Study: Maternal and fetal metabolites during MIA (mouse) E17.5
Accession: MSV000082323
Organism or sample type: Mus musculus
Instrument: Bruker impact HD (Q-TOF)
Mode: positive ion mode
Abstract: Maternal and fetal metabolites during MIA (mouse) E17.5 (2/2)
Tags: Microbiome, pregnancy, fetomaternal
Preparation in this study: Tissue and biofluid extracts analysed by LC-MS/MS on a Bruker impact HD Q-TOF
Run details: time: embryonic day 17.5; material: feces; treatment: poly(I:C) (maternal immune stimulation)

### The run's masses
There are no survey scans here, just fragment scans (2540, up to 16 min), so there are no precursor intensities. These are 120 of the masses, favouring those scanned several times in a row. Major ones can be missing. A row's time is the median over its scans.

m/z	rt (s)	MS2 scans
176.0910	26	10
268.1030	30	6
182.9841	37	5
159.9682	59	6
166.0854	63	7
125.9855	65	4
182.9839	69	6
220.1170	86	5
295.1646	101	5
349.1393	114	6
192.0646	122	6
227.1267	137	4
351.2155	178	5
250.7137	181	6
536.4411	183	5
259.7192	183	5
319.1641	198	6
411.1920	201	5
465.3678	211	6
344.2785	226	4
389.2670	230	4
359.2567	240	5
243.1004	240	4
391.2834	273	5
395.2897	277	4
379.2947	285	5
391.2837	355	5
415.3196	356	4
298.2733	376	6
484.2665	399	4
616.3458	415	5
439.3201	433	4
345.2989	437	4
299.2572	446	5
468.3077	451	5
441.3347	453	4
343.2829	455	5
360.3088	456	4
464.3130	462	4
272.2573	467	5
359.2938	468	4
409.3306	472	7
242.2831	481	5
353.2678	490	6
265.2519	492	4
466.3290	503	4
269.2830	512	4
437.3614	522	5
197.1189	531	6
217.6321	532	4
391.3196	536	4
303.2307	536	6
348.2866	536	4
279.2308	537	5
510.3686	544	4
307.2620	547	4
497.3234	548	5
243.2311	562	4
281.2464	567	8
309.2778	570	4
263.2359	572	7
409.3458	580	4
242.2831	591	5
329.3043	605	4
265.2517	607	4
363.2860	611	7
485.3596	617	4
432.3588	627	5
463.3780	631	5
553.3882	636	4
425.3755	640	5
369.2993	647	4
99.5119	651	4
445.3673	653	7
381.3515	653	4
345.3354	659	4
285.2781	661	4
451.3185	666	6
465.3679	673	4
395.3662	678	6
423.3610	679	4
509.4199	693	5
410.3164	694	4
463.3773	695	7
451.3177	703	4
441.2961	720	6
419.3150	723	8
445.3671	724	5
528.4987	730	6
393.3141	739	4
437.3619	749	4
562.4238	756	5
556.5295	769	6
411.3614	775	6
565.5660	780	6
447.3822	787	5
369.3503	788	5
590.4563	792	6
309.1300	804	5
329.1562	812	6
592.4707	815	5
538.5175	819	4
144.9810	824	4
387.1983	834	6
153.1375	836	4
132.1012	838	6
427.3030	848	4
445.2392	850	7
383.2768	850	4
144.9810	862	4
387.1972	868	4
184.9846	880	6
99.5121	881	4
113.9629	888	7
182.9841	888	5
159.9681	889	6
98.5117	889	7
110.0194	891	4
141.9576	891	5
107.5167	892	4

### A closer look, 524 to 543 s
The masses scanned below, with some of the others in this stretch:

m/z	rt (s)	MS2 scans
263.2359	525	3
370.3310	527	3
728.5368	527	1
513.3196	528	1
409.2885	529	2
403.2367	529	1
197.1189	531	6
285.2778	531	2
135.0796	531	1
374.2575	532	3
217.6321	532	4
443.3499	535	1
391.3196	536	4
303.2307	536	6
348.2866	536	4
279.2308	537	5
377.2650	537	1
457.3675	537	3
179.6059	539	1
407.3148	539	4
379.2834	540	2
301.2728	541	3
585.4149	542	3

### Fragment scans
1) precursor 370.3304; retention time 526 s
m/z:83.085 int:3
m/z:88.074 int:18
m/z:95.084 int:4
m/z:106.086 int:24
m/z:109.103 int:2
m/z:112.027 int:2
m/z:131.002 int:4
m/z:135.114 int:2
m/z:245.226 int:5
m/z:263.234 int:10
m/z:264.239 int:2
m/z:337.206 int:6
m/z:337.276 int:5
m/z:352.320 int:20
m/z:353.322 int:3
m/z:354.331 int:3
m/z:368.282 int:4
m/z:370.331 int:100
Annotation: A weak lead: FA 18:1 amide of diethanolamine, C22H43NO3, [M+H]+. Confidence 0.58.
Fragment ions: m/z 352.320 C22H42NO2+ loss of H2O; m/z 106.086 C4H12NO2+; m/z 95.084 C7H11+; m/z 88.074 C4H10NO+; m/z 83.085 C6H11+

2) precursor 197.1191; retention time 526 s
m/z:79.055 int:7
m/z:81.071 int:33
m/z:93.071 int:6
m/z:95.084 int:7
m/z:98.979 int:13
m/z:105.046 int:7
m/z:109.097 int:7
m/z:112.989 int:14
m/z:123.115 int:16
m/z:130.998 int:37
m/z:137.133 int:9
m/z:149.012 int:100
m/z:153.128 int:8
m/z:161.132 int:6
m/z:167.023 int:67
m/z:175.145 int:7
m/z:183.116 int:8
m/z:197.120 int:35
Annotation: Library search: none. No confident formula. By mass alone: 153.128 C10H17O+, 137.133 C10H17+, 79.055 C6H7+.

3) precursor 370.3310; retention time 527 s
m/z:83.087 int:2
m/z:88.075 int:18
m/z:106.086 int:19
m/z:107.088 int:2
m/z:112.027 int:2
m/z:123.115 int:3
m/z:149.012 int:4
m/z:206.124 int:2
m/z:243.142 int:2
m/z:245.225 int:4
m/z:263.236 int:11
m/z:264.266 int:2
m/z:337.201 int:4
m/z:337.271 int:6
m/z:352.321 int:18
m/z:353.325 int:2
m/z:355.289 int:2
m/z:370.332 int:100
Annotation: A weak lead: FA 18:1 amide of diethanolamine, C22H43NO3, [M+H]+. Confidence 0.58.
Fragment ions: m/z 370.332 C22H44NO3+ precursor; m/z 352.321 C22H42NO2+ loss of H2O; m/z 264.266 C18H34N+ loss of C4H10O3; m/z 123.115 C9H15+; m/z 106.086 C4H12NO2+; m/z 88.075 C4H10NO+

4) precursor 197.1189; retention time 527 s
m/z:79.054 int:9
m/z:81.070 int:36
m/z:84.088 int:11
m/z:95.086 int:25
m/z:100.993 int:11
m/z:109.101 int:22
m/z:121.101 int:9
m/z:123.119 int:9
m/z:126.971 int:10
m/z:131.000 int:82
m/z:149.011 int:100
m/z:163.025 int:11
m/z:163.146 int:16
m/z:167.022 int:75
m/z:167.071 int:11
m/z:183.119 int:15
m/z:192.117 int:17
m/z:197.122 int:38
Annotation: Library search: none. No confident formula. By mass alone: 121.101 C9H13+, 109.101 C8H13+, 95.086 C7H11+, 81.070 C6H9+.

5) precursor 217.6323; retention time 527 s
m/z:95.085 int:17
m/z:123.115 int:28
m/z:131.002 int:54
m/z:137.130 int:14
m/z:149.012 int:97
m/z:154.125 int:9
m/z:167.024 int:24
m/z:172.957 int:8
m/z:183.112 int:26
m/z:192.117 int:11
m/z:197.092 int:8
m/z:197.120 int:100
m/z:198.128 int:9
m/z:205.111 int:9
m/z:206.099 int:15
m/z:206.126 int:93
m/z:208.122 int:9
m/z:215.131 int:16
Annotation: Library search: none. No confident formula.

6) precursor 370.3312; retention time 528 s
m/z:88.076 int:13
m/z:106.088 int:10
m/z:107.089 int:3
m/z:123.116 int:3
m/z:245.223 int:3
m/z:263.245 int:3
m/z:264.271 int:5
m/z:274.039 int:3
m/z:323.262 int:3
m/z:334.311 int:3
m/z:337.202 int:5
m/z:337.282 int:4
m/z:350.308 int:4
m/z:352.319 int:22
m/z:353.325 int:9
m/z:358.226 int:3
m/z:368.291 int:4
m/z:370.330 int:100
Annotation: Composition C22H44NO3+; not identified further.

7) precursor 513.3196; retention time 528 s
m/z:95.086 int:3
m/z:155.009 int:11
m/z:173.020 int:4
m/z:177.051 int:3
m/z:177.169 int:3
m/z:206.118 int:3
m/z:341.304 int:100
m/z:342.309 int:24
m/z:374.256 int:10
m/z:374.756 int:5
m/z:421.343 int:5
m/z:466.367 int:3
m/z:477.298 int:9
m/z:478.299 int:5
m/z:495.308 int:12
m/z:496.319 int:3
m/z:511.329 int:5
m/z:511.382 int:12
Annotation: Likely the lipid LPG 18:0 (C24H49O9P, [M+H]+). Confidence 0.73.
Fragment ions: m/z 495.308 C24H48O8P+ loss of H2O; m/z 477.298 C24H46O7P+ loss of 2 H2O; m/z 341.304 C21H41O3+ loss of C3H9O6P; m/z 155.009 C3H8O5P+

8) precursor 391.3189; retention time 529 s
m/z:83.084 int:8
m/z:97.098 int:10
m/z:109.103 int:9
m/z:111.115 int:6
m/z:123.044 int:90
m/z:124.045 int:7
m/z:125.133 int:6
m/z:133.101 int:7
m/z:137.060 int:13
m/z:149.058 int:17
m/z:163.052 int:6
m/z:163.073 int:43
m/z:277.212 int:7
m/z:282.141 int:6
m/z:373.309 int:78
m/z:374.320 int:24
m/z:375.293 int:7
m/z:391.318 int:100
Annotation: Tentative composition C25H43O3+. This scan alone may not settle the call. Confidence 0.89.
Fragment ions: m/z 391.318 C25H43O3+ precursor; m/z 373.309 C25H41O2+ loss of H2O; m/z 137.060 C8H9O2+; m/z 133.101 C10H13+; m/z 123.044 C7H7O2+; m/z 83.084 C6H11+

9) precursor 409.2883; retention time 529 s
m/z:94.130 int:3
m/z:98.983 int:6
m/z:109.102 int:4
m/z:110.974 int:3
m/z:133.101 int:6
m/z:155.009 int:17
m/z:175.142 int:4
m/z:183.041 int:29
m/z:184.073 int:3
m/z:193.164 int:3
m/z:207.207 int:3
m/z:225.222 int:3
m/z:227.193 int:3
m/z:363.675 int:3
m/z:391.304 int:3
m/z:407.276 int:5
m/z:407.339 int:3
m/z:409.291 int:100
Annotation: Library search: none. No confident formula. By mass alone: 133.101 C10H13+.

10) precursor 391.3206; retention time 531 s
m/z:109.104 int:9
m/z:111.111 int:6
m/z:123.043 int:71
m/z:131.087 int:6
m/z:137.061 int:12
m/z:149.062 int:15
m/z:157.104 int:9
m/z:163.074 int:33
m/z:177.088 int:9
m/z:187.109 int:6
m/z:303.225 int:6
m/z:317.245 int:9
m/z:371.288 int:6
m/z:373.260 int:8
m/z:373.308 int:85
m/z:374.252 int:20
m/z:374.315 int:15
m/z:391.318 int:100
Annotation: Composition C25H43O3+; not identified further. Confidence 0.91.
Fragment ions: m/z 391.318 C25H43O3+ precursor; m/z 374.315 C25H42O2+•; m/z 373.308 C25H41O2+ loss of H2O; m/z 317.245 C21H33O2+ loss of C4H10O; m/z 163.074 C10H11O2+; m/z 123.043 C7H7O2+

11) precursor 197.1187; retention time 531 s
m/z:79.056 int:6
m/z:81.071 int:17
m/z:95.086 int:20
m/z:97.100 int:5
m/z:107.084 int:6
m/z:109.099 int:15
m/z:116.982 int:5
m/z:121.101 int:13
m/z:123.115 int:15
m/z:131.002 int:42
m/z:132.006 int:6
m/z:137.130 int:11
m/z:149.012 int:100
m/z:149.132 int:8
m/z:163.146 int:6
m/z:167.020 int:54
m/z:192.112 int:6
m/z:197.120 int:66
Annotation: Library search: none. No confident formula. By mass alone: 149.132 C11H17+, 121.101 C9H13+, 95.086 C7H11+.

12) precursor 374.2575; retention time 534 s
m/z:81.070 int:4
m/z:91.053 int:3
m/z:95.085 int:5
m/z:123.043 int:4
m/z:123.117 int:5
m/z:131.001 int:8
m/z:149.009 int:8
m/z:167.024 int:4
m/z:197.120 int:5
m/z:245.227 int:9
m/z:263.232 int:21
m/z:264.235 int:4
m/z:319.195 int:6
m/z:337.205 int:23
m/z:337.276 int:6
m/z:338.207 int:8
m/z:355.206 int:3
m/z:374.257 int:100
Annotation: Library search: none. No confident formula. By mass alone: 123.117 C9H15+, 95.085 C7H11+, 91.053 C7H7+, 81.070 C6H9+.

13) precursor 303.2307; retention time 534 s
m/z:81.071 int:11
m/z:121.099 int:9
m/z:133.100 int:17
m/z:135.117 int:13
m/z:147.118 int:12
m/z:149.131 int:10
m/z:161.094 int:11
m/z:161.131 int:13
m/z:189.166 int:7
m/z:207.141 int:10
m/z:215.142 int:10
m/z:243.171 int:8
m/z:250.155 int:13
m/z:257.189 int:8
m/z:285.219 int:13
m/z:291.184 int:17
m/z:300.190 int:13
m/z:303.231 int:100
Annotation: Composition C20H31O2+; not identified further.

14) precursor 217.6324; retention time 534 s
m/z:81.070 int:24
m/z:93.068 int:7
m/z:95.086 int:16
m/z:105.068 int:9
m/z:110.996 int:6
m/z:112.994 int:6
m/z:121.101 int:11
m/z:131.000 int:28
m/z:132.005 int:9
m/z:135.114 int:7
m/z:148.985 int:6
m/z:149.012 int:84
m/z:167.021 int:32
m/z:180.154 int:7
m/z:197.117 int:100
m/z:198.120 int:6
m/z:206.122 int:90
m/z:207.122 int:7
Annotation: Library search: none. No confident formula.

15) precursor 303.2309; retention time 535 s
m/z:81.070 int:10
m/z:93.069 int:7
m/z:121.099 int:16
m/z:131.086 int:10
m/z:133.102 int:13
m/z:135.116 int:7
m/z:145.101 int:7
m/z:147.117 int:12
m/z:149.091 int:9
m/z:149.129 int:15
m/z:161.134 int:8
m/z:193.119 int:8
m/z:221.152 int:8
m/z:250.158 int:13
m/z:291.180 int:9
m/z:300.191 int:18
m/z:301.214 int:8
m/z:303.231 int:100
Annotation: Composition C20H31O2+; not identified further.

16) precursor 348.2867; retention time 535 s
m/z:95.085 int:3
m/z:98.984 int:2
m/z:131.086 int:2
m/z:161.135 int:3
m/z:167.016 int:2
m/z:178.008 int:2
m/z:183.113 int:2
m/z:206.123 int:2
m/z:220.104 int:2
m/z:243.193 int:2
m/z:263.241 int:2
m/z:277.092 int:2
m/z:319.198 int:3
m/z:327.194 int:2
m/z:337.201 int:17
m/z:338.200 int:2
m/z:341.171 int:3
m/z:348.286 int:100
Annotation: Tentative composition C20H39NNaO2+. Another ion of the same compound would help confirm this.

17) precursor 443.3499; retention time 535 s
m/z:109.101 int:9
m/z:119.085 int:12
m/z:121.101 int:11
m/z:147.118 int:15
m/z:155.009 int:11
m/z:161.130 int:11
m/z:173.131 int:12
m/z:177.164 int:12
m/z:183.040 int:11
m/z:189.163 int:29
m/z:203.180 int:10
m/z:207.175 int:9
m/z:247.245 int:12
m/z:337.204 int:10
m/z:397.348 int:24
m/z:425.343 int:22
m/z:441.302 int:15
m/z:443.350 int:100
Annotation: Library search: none. No confident formula. By mass alone: 173.131 C13H17+, 121.101 C9H13+, 119.085 C9H11+, 109.101 C8H13+.

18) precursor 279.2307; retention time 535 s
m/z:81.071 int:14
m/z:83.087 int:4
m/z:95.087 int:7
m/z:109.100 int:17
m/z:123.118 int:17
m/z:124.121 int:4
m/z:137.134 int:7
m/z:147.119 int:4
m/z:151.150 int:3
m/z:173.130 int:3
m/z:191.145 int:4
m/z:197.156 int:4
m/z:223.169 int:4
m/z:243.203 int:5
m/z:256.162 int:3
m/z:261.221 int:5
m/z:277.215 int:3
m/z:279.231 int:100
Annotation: Composition C18H31O2+; not identified further. This scan alone may not settle the call.

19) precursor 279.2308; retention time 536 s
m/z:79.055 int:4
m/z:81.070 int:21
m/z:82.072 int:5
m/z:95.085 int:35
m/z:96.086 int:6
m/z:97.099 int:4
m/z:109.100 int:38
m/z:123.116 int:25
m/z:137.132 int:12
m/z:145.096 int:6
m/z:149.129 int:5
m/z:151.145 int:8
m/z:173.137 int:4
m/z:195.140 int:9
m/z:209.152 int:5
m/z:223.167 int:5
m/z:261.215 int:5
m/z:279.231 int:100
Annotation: Likely the lipid FA 18:3 (C18H30O2, [M+H]+). Confidence 0.79.
Fragment ions: m/z 279.231 C18H31O2+ precursor; m/z 223.167 C14H23O2+ loss of C4H8; m/z 209.152 C13H21O2+ loss of C5H10; m/z 137.132 C10H17+ loss of C8H14O2; m/z 123.116 C9H15+ loss of C9H16O2; m/z 109.100 C8H13+ loss of C10H18O2; m/z 95.085 C7H11+ loss of C11H20O2; m/z 81.070 C6H9+ loss of C12H22O2; m/z 79.055 C6H7+

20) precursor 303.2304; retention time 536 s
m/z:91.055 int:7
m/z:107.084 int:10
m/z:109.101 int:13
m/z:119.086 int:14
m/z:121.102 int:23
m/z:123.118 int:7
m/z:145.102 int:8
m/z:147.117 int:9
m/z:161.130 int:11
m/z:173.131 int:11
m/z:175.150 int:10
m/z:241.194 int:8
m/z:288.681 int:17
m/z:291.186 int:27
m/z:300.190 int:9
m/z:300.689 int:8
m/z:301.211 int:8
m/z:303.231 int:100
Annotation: Composition C20H31O2+; not identified further.

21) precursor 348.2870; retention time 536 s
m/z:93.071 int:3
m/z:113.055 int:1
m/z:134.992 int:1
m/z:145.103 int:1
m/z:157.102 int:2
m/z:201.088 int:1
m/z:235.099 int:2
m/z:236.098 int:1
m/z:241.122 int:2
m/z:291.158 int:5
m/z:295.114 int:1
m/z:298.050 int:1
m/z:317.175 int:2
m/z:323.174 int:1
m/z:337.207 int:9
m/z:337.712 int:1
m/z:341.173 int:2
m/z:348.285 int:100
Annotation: Tentative composition C20H39NNaO2+. Another ion of the same compound would help confirm this.

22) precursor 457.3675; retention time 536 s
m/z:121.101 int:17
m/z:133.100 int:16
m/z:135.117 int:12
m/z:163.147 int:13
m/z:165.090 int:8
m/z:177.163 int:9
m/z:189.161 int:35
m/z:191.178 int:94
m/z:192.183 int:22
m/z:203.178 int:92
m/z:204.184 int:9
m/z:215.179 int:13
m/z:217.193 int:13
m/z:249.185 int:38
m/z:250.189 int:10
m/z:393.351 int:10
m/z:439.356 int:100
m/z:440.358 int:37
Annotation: Tentatively Oleanolic acid, CC1(C)CCC2(C(=O)O)CCC3(C)C(=CCC4C5(C)CCC(O)C(C)(C)C5CCC43C)C2C1 or a related isomer (C30H48O3, [M+H]+). Confidence 0.66. Likely class: Prenol lipids.
Candidates for C30H48O3 [M+H]+, with the chance of each: 0.20 Oleanolic acid, CC1(C)CCC2(C(=O)O)CCC3(C)C(=CCC4C5(C)CCC(O)C(C)(C)C5CCC43C)C2C1; 0.12 Ursolic acid, CC1CCC2(C(=O)O)CCC3(C)C(=CCC4C5(C)CCC(O)C(C)(C)C5CCC43C)C2C1C; 0.07 Katonic acid, CC1(C(=O)O)CCC2(C)CCC3(C)C(=CCC4C5(C)CCC(O)C(C)(C)C5CCC43C)C2C1; 0.05 Ursolic acid (Malol), CC1CC(C(=O)O)C2CCC3(C)C(=CCC4C5(C)CCC(O)C(C)(C)C5CCC43C)C2C1C; 0.05 Oleanolic Acid (Caryophyllin), CC1(C)CC(C(=O)O)C2CCC3(C)C(=CCC4C5(C)CCC(O)C(C)(C)C5CCC43C)C2C1; 0.51 none of these
Fragment ions: m/z 439.356 C30H47O2+ loss of H2O; m/z 393.351 C29H45+ loss of CH2O2 + H2O; m/z 217.193 C16H25+; m/z 215.179 C16H23+; m/z 203.178 C15H23+; m/z 191.178 C14H23+; m/z 177.163 C13H21+; m/z 165.090 C10H13O2+; m/z 163.147 C12H19+; m/z 135.117 C10H15+; m/z 133.100 C10H13+; m/z 121.101 C9H13+

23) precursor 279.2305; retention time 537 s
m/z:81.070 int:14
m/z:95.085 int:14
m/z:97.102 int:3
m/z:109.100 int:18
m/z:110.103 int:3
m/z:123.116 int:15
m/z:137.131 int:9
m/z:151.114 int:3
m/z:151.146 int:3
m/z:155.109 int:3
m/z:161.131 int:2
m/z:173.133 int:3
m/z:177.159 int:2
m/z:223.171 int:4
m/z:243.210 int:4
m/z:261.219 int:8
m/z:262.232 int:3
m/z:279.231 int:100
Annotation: Likely the lipid FA 18:3 (C18H30O2, [M+H]+). Confidence 0.78.
Fragment ions: m/z 279.231 C18H31O2+ precursor; m/z 261.219 C18H29O+ loss of H2O; m/z 243.210 C18H27+ loss of 2 H2O; m/z 161.131 C12H17+ loss of C6H14O2; m/z 137.131 C10H17+ loss of C8H14O2; m/z 123.116 C9H15+ loss of C9H16O2; m/z 109.100 C8H13+ loss of C10H18O2; m/z 95.085 C7H11+ loss of C11H20O2; m/z 81.070 C6H9+ loss of C12H22O2

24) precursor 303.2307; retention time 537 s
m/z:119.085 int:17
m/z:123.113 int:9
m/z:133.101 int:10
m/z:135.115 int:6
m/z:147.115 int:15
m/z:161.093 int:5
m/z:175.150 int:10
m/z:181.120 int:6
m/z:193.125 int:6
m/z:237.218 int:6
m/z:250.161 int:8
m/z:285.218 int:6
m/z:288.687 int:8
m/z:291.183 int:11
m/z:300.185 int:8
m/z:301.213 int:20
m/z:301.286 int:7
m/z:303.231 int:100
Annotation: Composition C20H31O2+; not identified further.

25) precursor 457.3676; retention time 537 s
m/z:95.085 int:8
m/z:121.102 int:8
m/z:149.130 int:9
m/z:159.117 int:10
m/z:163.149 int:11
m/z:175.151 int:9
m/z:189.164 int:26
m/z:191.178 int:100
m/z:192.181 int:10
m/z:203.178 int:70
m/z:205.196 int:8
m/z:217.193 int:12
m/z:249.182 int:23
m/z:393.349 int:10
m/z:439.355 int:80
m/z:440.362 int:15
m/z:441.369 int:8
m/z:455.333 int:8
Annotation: Tentatively Oleanolic acid, CC1(C)CCC2(C(=O)O)CCC3(C)C(=CCC4C5(C)CCC(O)C(C)(C)C5CCC43C)C2C1 or a related isomer (C30H48O3, [M+H]+). Confidence 0.66. Likely class: Prenol lipids.
Candidates for C30H48O3 [M+H]+, with the chance of each: 0.20 Oleanolic acid, CC1(C)CCC2(C(=O)O)CCC3(C)C(=CCC4C5(C)CCC(O)C(C)(C)C5CCC43C)C2C1; 0.12 Ursolic acid, CC1CCC2(C(=O)O)CCC3(C)C(=CCC4C5(C)CCC(O)C(C)(C)C5CCC43C)C2C1C; 0.07 Katonic acid, CC1(C(=O)O)CCC2(C)CCC3(C)C(=CCC4C5(C)CCC(O)C(C)(C)C5CCC43C)C2C1; 0.05 Ursolic acid (Malol), CC1CC(C(=O)O)C2CCC3(C)C(=CCC4C5(C)CCC(O)C(C)(C)C5CCC43C)C2C1C; 0.05 Oleanolic Acid (Caryophyllin), CC1(C)CC(C(=O)O)C2CCC3(C)C(=CCC4C5(C)CCC(O)C(C)(C)C5CCC43C)C2C1; 0.51 none of these
Fragment ions: m/z 440.362 C30H48O2+•; m/z 439.355 C30H47O2+ loss of H2O; m/z 393.349 C29H45+ loss of CH2O2 + H2O; m/z 249.182 C16H25O2+; m/z 217.193 C16H25+; m/z 203.178 C15H23+; m/z 191.178 C14H23+; m/z 159.117 C12H15+; m/z 95.085 C7H11+

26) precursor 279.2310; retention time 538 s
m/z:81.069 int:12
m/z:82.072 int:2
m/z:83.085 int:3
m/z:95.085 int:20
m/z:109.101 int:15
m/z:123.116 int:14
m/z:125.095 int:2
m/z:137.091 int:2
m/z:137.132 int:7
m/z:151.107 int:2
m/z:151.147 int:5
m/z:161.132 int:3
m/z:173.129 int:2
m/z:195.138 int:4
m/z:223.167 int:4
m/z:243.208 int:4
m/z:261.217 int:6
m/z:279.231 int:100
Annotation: Likely the lipid FA 18:3 (C18H30O2, [M+H]+). Confidence 0.78.
Fragment ions: m/z 279.231 C18H31O2+ precursor; m/z 243.208 C18H27+ loss of 2 H2O; m/z 223.167 C14H23O2+ loss of C4H8; m/z 195.138 C12H19O2+ loss of C6H12; m/z 161.132 C12H17+ loss of C6H14O2; m/z 151.147 C11H19+ loss of C7H12O2; m/z 137.132 C10H17+ loss of C8H14O2; m/z 125.095 C8H13O+ loss of C10H18O; m/z 123.116 C9H15+ loss of C9H16O2; m/z 109.101 C8H13+ loss of C10H18O2; m/z 95.085 C7H11+ loss of C11H20O2; m/z 83.085 C6H11+ loss of C12H20O2; m/z 81.069 C6H9+ loss of C12H22O2

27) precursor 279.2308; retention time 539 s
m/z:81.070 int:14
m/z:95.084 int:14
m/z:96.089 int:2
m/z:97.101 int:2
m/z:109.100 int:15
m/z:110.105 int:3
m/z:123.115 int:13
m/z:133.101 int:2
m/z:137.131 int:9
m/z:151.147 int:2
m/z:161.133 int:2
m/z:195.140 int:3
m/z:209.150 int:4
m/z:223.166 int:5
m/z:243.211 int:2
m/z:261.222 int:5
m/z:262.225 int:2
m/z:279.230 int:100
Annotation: Likely the lipid FA 18:3 (C18H30O2, [M+H]+). Confidence 0.79.
Fragment ions: m/z 279.230 C18H31O2+ precursor; m/z 243.211 C18H27+ loss of 2 H2O; m/z 151.147 C11H19+ loss of C7H12O2; m/z 137.131 C10H17+ loss of C8H14O2; m/z 133.101 C10H13+ loss of C8H18O2; m/z 123.115 C9H15+ loss of C9H16O2; m/z 109.100 C8H13+ loss of C10H18O2; m/z 97.101 C7H13+ loss of C11H18O2; m/z 95.084 C7H11+ loss of C11H20O2; m/z 81.070 C6H9+ loss of C12H22O2

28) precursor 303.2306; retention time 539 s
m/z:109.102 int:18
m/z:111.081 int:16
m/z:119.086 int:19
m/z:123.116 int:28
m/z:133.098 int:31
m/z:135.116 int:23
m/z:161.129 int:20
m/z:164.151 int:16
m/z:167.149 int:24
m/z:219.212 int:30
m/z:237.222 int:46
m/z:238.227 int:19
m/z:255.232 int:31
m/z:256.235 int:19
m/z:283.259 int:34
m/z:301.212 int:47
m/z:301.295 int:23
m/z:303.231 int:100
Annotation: Composition C20H31O2+; not identified further. This scan alone may not settle the call.

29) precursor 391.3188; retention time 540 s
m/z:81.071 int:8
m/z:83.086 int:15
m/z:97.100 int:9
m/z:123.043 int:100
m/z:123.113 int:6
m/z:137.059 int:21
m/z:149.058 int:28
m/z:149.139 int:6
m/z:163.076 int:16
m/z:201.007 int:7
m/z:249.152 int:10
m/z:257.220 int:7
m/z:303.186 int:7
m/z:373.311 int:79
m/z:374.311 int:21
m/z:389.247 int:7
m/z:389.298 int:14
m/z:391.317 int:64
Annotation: Composition C25H43O3+; not identified further. This scan alone may not settle the call.

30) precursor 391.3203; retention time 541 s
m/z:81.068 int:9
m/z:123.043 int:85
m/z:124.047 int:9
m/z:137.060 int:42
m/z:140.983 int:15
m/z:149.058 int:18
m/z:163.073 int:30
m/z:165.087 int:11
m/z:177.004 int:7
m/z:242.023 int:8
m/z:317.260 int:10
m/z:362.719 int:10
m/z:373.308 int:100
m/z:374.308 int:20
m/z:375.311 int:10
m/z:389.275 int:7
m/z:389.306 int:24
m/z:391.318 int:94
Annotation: Composition C25H43O3+; not identified further. Confidence 0.93.
Fragment ions: m/z 391.318 C25H43O3+ precursor; m/z 373.308 C25H41O2+ loss of H2O; m/z 163.073 C10H11O2+; m/z 149.058 C9H9O2+; m/z 137.060 C8H9O2+; m/z 123.043 C7H7O2+

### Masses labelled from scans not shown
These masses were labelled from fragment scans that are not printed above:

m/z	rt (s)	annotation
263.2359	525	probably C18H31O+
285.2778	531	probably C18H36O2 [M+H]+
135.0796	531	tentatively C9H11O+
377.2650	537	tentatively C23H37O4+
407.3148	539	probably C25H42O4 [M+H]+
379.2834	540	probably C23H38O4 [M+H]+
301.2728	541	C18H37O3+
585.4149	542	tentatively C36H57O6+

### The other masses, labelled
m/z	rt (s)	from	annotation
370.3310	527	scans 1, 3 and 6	tentatively FA 18:1 amide of diethanolamine, C22H43NO3 [M+H]+, usually a lab contaminant
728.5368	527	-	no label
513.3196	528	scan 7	likely LPG 18:0, C24H49O9P [M+H]+
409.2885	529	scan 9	no label
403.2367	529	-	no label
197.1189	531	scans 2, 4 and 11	no label
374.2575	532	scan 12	no label
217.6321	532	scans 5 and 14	no label
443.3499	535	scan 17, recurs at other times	no label (perhaps background, or a peak's tail)
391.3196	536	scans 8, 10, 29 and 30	tentatively C25H43O3+
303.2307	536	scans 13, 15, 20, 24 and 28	probably C20H31O2+
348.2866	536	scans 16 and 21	tentatively C20H39NNaO2+
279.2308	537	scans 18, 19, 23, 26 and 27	likely FA 18:3, C18H30O2 [M+H]+
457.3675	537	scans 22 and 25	tentatively Oleanolic acid or an isomer, C30H48O3 [M+H]+
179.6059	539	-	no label